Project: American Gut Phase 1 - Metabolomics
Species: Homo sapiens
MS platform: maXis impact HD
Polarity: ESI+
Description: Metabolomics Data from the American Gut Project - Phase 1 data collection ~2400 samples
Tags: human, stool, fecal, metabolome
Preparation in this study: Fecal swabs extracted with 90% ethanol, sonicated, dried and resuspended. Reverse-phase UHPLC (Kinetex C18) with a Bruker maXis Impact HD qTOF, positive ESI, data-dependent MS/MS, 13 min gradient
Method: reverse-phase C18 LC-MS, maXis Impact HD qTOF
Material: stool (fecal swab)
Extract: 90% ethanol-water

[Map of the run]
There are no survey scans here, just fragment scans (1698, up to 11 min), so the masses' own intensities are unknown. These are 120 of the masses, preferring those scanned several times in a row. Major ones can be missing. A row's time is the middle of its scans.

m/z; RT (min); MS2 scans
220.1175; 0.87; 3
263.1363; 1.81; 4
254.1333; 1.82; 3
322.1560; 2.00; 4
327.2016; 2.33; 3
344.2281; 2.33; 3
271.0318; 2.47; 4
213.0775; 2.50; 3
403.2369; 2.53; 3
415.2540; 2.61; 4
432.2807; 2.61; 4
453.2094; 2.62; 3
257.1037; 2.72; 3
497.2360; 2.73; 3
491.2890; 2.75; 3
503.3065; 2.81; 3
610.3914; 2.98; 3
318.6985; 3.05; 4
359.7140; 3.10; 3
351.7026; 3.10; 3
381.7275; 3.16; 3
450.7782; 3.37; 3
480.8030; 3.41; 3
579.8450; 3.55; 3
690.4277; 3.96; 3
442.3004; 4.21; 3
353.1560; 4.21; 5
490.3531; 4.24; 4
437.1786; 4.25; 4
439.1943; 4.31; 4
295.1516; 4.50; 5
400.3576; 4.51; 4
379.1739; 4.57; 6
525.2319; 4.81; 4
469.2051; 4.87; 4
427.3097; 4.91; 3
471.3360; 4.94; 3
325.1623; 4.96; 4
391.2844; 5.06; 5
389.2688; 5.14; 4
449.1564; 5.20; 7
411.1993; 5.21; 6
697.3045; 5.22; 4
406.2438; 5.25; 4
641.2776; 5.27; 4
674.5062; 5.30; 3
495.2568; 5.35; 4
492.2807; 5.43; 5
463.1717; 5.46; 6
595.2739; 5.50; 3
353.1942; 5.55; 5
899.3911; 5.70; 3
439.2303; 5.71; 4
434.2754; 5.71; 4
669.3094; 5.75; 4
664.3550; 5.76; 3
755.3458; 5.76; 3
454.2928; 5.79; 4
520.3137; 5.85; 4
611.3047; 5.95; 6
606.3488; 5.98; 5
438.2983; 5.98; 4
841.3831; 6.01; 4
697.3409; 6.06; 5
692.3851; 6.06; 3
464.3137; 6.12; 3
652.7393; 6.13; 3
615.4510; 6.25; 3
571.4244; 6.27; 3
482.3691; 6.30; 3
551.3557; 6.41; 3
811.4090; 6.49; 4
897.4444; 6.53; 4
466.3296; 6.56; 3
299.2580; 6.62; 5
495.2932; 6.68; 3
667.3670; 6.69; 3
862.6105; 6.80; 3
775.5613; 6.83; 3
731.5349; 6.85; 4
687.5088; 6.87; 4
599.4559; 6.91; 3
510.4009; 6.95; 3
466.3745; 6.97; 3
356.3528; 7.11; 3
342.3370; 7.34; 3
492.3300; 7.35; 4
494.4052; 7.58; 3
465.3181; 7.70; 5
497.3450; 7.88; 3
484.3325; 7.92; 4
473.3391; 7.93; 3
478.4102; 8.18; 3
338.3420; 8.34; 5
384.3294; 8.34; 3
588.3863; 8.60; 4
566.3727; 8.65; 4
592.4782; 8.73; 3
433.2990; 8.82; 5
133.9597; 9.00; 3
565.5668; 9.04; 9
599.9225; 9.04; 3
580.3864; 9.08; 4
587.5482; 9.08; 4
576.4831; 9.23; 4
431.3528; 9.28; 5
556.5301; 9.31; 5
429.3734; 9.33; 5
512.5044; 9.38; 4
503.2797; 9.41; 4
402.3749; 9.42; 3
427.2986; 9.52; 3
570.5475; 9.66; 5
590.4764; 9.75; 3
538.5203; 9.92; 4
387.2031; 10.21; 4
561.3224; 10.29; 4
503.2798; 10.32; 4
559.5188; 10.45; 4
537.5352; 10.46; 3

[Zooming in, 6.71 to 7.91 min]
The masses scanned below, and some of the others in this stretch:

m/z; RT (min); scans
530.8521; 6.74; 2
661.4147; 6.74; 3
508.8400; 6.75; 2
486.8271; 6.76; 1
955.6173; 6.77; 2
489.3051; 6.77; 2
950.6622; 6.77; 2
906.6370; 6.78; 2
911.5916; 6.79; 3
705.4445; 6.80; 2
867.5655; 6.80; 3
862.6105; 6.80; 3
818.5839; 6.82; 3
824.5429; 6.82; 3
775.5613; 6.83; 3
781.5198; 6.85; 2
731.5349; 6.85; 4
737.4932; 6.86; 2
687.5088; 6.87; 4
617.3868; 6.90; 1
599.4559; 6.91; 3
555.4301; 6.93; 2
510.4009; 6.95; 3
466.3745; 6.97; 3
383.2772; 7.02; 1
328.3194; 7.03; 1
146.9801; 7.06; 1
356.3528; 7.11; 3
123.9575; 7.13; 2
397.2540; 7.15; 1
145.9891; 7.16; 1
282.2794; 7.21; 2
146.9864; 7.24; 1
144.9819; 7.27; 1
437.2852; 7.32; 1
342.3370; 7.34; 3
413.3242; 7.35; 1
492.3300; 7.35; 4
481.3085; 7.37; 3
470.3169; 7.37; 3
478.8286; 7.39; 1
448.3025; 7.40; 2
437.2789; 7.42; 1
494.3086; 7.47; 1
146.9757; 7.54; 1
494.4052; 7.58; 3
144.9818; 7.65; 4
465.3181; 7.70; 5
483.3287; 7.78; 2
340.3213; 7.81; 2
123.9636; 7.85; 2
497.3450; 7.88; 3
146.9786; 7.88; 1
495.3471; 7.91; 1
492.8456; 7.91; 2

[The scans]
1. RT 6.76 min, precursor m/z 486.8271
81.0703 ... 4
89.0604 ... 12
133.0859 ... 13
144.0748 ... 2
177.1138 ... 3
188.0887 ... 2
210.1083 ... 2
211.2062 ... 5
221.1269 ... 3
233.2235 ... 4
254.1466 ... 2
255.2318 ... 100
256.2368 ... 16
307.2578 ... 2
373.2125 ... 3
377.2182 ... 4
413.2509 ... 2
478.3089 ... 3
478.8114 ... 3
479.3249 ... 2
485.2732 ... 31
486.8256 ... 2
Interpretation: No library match. No formula scored well. Low-mass fragments fit 133.0859 C6H13O3+, 89.0604 C4H9O2+.

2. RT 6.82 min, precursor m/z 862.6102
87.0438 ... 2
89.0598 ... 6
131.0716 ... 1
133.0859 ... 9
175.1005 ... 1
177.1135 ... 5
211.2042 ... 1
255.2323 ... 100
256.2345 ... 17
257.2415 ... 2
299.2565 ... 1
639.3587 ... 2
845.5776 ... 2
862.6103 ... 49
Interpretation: [M+NH4]+ of C42H84O16; probably CCCCCCCCCCCCCC(=O)OCCOCCOCCOCCOCCOCCOCCOCCOCCOCCOCCOCCOCCOCCO or a near isomer. Likely class: Fatty Acyls.
Assigned peaks:
89.0598 C4H9O2+
133.0859 C6H13O3+
255.2323 C16H31O2+
862.6103 precursor

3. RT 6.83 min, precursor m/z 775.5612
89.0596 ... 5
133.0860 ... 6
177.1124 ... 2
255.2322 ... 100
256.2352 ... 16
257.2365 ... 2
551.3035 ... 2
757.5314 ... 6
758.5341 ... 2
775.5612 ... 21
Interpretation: Best ion formula, uncertain: C39H81O14+. What was isolated is the M+2 isotope of that ion.

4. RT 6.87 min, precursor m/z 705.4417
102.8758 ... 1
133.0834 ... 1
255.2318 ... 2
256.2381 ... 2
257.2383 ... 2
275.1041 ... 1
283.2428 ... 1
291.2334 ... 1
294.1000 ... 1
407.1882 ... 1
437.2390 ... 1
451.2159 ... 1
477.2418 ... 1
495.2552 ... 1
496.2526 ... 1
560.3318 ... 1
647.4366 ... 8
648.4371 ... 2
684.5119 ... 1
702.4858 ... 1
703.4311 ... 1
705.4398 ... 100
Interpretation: Likely formula C34H66O13 ([M+Na]+, ion C34H66NaO13+). This scan alone may not settle the call.
Possible structures for C34H66O13 [M+Na]+ (probability):
CCCCCCCCCCCCCC(=O)OCCOCCOCCOCCOCCOCCOCCOCCOCCOCC(=O)O (in silico) 17%
something else 83%
Assigned peaks:
255.2318 C16H31O2+
283.2428 C21H31+
437.2390 C20H37O10+
705.4398 precursor

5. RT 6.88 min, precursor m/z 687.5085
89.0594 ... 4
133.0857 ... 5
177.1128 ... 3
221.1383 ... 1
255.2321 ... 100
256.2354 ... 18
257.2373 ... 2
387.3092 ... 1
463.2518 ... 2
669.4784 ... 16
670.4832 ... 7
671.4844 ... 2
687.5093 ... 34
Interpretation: Best ion formula, uncertain: C35H73O12+. What was isolated is the M+2 isotope of that ion.

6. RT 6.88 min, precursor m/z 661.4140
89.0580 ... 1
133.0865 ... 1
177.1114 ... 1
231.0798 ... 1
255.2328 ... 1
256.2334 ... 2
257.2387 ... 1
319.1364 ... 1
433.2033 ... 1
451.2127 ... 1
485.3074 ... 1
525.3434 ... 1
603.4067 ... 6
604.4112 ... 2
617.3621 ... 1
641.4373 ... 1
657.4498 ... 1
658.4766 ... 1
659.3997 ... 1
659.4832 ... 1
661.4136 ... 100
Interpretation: Likely formula C32H62O12 ([M+Na]+, ion C32H62NaO12+). This scan alone may not settle the call.
Possible structures for C32H62O12 [M+Na]+ (probability):
CCCCCCCCCCCCCC(=O)OCCOCCOCCOCCOCCOCCOCCOCCOCC(=O)O (in silico) 17%
something else 83%
Assigned peaks:
133.0865 C6H13O3+
177.1114 C8H17O4+
231.0798 C17H11O+
255.2328 C16H31O2+
433.2033 C18H34NaO10+
451.2127 C18H36NaO11+
485.3074 C24H46NaO8+
525.3434 C29H49O8+
661.4136 precursor

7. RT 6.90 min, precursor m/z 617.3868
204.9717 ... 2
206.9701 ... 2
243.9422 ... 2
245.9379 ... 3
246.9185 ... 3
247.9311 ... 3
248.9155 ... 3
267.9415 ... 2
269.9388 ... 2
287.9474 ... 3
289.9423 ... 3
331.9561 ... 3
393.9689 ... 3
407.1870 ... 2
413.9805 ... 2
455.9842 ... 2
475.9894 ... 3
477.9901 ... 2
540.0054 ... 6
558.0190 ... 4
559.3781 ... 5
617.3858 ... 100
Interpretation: Best ion formula, uncertain: C30H58NaO11+. This scan alone may not settle the call.

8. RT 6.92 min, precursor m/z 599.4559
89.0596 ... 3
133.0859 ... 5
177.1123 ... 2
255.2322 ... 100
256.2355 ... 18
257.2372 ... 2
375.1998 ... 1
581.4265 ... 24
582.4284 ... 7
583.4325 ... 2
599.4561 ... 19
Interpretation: Best ion formula, uncertain: C31H65O10+. What was isolated is the M+2 isotope of that ion.

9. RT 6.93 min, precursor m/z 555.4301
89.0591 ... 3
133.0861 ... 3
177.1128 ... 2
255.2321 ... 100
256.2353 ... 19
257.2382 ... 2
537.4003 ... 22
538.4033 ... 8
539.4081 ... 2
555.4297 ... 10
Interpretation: Best ion formula, uncertain: C29H61O9+. What was isolated is the M+2 isotope of that ion.

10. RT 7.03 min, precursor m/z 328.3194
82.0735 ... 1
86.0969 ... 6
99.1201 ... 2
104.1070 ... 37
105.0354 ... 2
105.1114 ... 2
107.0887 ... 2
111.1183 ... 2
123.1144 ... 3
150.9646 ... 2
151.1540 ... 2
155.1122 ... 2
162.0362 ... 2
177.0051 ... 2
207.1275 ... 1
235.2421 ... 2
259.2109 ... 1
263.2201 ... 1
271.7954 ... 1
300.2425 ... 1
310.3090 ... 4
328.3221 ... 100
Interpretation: Best ion formula, uncertain: C20H42NO2+.
Assigned peaks:
86.0969 C5H12N+
104.1070 C5H14NO+
235.2421 C17H31+
310.3090 C20H40NO+ (loss of H2O)
328.3221 precursor

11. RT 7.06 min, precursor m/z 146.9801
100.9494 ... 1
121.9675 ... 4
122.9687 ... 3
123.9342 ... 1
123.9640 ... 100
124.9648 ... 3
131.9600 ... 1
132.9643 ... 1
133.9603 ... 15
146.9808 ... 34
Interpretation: Reads as inorganic or metal-containing ion.

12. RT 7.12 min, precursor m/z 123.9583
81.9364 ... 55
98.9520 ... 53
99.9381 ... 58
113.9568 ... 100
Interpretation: Reads as inorganic or metal-containing ion.

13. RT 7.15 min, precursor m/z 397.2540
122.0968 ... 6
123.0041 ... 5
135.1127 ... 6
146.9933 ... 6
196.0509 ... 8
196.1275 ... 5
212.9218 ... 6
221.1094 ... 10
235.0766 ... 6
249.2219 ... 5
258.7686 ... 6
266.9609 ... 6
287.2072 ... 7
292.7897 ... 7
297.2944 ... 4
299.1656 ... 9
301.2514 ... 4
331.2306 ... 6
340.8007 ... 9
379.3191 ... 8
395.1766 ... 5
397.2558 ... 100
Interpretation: Best ion formula, uncertain: C20H38NaO6+. Another ion of the same compound would help confirm this.

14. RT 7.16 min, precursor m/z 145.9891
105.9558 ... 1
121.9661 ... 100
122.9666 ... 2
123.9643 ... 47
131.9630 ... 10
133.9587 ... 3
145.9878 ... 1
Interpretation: Reads as inorganic or metal-containing ion.

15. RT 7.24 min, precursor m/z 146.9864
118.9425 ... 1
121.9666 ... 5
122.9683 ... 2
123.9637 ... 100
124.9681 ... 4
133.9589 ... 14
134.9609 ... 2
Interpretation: Reads as inorganic or metal-containing ion.

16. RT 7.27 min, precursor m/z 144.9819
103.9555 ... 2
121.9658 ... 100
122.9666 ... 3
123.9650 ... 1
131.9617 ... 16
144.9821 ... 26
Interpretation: Reads as inorganic or metal-containing ion.

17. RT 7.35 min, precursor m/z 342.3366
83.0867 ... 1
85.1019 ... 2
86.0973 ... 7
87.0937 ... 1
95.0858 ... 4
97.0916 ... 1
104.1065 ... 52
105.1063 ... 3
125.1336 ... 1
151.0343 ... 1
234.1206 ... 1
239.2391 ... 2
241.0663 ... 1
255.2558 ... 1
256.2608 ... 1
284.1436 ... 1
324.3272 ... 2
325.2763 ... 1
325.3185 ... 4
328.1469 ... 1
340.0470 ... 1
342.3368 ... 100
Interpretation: Best ion formula, uncertain: C21H44NO2+. This scan alone may not settle the call.
Possible structures for C21H43NO2 [M+H]+ (probability):
N-[(2R)-1-hydroxy-3-methylbutan-2-yl]hexadecanamide, CCCCCCCCCCCCCCCC(=O)NC(CO)C(C)C 10%
N-(1-hydroxypentyl)hexadecanamide, CCCCCCCCCCCCCCCC(=O)NC(O)CCCC 5%
something else 85%
Assigned peaks:
95.0858 C7H11+
104.1065 C5H14NO+
342.3368 precursor

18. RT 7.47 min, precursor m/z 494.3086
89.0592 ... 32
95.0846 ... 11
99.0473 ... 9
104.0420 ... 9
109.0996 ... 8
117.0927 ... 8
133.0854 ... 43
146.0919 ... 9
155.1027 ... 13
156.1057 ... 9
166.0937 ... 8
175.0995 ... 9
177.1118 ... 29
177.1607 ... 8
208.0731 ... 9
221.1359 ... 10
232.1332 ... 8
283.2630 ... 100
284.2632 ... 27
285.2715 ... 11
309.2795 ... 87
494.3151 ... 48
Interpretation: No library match. No formula scored well. Low-mass fragments fit 146.0919 C5H12N3O2+, 95.0846 C7H11+, 89.0592 C4H9O2+. Commonly read as 89.0592 (polyethylene glycol unit), though other structures fit.

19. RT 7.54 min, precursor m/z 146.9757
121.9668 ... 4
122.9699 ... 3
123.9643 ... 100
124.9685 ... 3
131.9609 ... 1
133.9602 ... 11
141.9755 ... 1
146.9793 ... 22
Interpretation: Reads as inorganic or metal-containing ion.

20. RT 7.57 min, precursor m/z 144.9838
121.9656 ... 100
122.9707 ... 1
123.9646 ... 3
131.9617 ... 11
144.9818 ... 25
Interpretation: Best ion formula, uncertain: C5H2N2NaS+. This spectrum alone may not be enough to confirm it. Some main peaks are unassigned, so the spectrum may be mixed.

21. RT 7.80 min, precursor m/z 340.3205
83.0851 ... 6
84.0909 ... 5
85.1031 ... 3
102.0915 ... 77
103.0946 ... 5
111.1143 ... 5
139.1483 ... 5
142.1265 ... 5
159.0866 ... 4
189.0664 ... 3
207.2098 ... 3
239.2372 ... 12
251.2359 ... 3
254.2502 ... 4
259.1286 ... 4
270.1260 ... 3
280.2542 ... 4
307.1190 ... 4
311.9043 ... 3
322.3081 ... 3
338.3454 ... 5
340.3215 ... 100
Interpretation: Likely formula C21H41NO2 ([M+H]+, ion C21H42NO2+).
Assigned peaks:
83.0851 C6H11+
102.0915 C5H12NO+
139.1483 C10H19+
239.2372 C16H31O+
251.2359 C17H31O+ (loss of C4H11NO)
322.3081 C21H40NO+ (loss of H2O)
340.3215 precursor

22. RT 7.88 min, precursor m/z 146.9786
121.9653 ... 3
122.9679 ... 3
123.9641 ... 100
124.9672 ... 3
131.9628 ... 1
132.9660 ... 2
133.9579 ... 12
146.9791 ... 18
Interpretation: Reads as inorganic or metal-containing ion.

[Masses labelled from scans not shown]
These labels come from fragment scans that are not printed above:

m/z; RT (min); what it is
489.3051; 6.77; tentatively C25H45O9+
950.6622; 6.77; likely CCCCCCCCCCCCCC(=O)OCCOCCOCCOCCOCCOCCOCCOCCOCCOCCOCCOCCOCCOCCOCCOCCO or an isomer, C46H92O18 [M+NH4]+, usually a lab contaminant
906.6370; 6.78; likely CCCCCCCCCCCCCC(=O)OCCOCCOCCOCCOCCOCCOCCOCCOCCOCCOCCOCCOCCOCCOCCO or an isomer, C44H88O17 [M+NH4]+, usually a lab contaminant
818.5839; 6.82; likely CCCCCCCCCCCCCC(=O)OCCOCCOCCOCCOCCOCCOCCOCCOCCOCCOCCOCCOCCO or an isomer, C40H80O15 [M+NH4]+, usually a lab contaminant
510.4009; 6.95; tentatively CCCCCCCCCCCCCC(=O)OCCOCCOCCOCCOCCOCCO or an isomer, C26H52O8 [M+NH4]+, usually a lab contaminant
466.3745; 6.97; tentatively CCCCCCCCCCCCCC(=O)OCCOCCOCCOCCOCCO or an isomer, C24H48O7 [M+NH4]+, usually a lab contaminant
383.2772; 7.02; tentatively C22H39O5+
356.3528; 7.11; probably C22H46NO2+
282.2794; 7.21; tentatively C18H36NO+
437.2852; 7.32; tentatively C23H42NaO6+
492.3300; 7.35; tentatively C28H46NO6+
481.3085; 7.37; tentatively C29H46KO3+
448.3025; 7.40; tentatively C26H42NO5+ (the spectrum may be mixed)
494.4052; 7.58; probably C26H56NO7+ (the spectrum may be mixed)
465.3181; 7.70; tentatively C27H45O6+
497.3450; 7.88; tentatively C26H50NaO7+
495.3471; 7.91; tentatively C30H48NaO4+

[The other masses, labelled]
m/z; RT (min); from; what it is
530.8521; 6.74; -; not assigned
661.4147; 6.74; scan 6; probably C32H62O12 [M+Na]+, in a PEG-type series, so probably a contaminant
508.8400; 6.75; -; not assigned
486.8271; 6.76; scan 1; not assigned
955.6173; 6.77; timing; probably [M+Na]+ of the molecule that gives 950.6622 (C46H92O18), usually a lab contaminant
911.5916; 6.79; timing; probably [M+Na]+ of the molecule that gives 906.6370 (C44H88O17), usually a lab contaminant
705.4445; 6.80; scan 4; probably C34H66O13 [M+Na]+, in a PEG-type series, so probably a contaminant
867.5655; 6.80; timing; probably [M+Na]+ of the molecule that gives 862.6105 (C42H84O16), usually a lab contaminant
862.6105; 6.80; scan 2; likely CCCCCCCCCCCCCC(=O)OCCOCCOCCOCCOCCOCCOCCOCCOCCOCCOCCOCCOCCOCCO or an isomer, C42H84O16 [M+NH4]+, usually a lab contaminant
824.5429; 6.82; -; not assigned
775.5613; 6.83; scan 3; perhaps an isotope peak of C39H81O14+
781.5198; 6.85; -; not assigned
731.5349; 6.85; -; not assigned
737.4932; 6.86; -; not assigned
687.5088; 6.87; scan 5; perhaps an isotope peak of C35H73O12+
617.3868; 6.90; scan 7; tentatively C30H58NaO11+, in a PEG-type series, so probably a contaminant
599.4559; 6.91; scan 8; perhaps an isotope peak of C31H65O10+
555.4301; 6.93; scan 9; perhaps an isotope peak of C29H61O9+
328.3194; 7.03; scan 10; tentatively C20H42NO2+
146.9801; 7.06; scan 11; probably an inorganic or metal-containing ion
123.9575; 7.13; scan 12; probably an inorganic or metal-containing ion
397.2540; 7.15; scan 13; tentatively C20H38NaO6+
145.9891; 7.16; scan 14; probably an inorganic or metal-containing ion
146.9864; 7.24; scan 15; probably an inorganic or metal-containing ion
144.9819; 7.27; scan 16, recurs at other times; probably an inorganic or metal-containing ion (perhaps background, or a peak's tail)
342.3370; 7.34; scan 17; tentatively C21H44NO2+
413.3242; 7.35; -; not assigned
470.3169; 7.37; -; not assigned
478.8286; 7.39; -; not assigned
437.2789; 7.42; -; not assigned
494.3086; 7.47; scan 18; not assigned
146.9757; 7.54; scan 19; probably an inorganic or metal-containing ion
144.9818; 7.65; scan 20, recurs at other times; tentatively C5H2N2NaS+ (the spectrum may be mixed) (perhaps background, or a peak's tail)
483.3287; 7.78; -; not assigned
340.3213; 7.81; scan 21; probably C21H41NO2 [M+H]+
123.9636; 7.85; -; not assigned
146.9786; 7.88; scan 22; probably an inorganic or metal-containing ion
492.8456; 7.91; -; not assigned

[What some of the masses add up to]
- At 6.77 min, 2 masses probably come from one molecule, likely CCCCCCCCCCCCCC(=O)OCCOCCOCCOCCOCCOCCOCCOCCOCCOCCOCCOCCOCCOCCOCCOCCO or an isomer (C46H92O18), usually a lab contaminant: 950.6622 [M+NH4]+ and 955.6173 [M+Na]+.
- At 6.78 min, 2 masses probably come from one molecule, likely CCCCCCCCCCCCCC(=O)OCCOCCOCCOCCOCCOCCOCCOCCOCCOCCOCCOCCOCCOCCOCCO or an isomer (C44H88O17), usually a lab contaminant: 906.6370 [M+NH4]+ and 911.5916 [M+Na]+.
- At 6.80 min, 2 masses probably come from one molecule, likely CCCCCCCCCCCCCC(=O)OCCOCCOCCOCCOCCOCCOCCOCCOCCOCCOCCOCCOCCOCCO or an isomer (C42H84O16), usually a lab contaminant: 862.6105 [M+NH4]+ and 867.5655 [M+Na]+.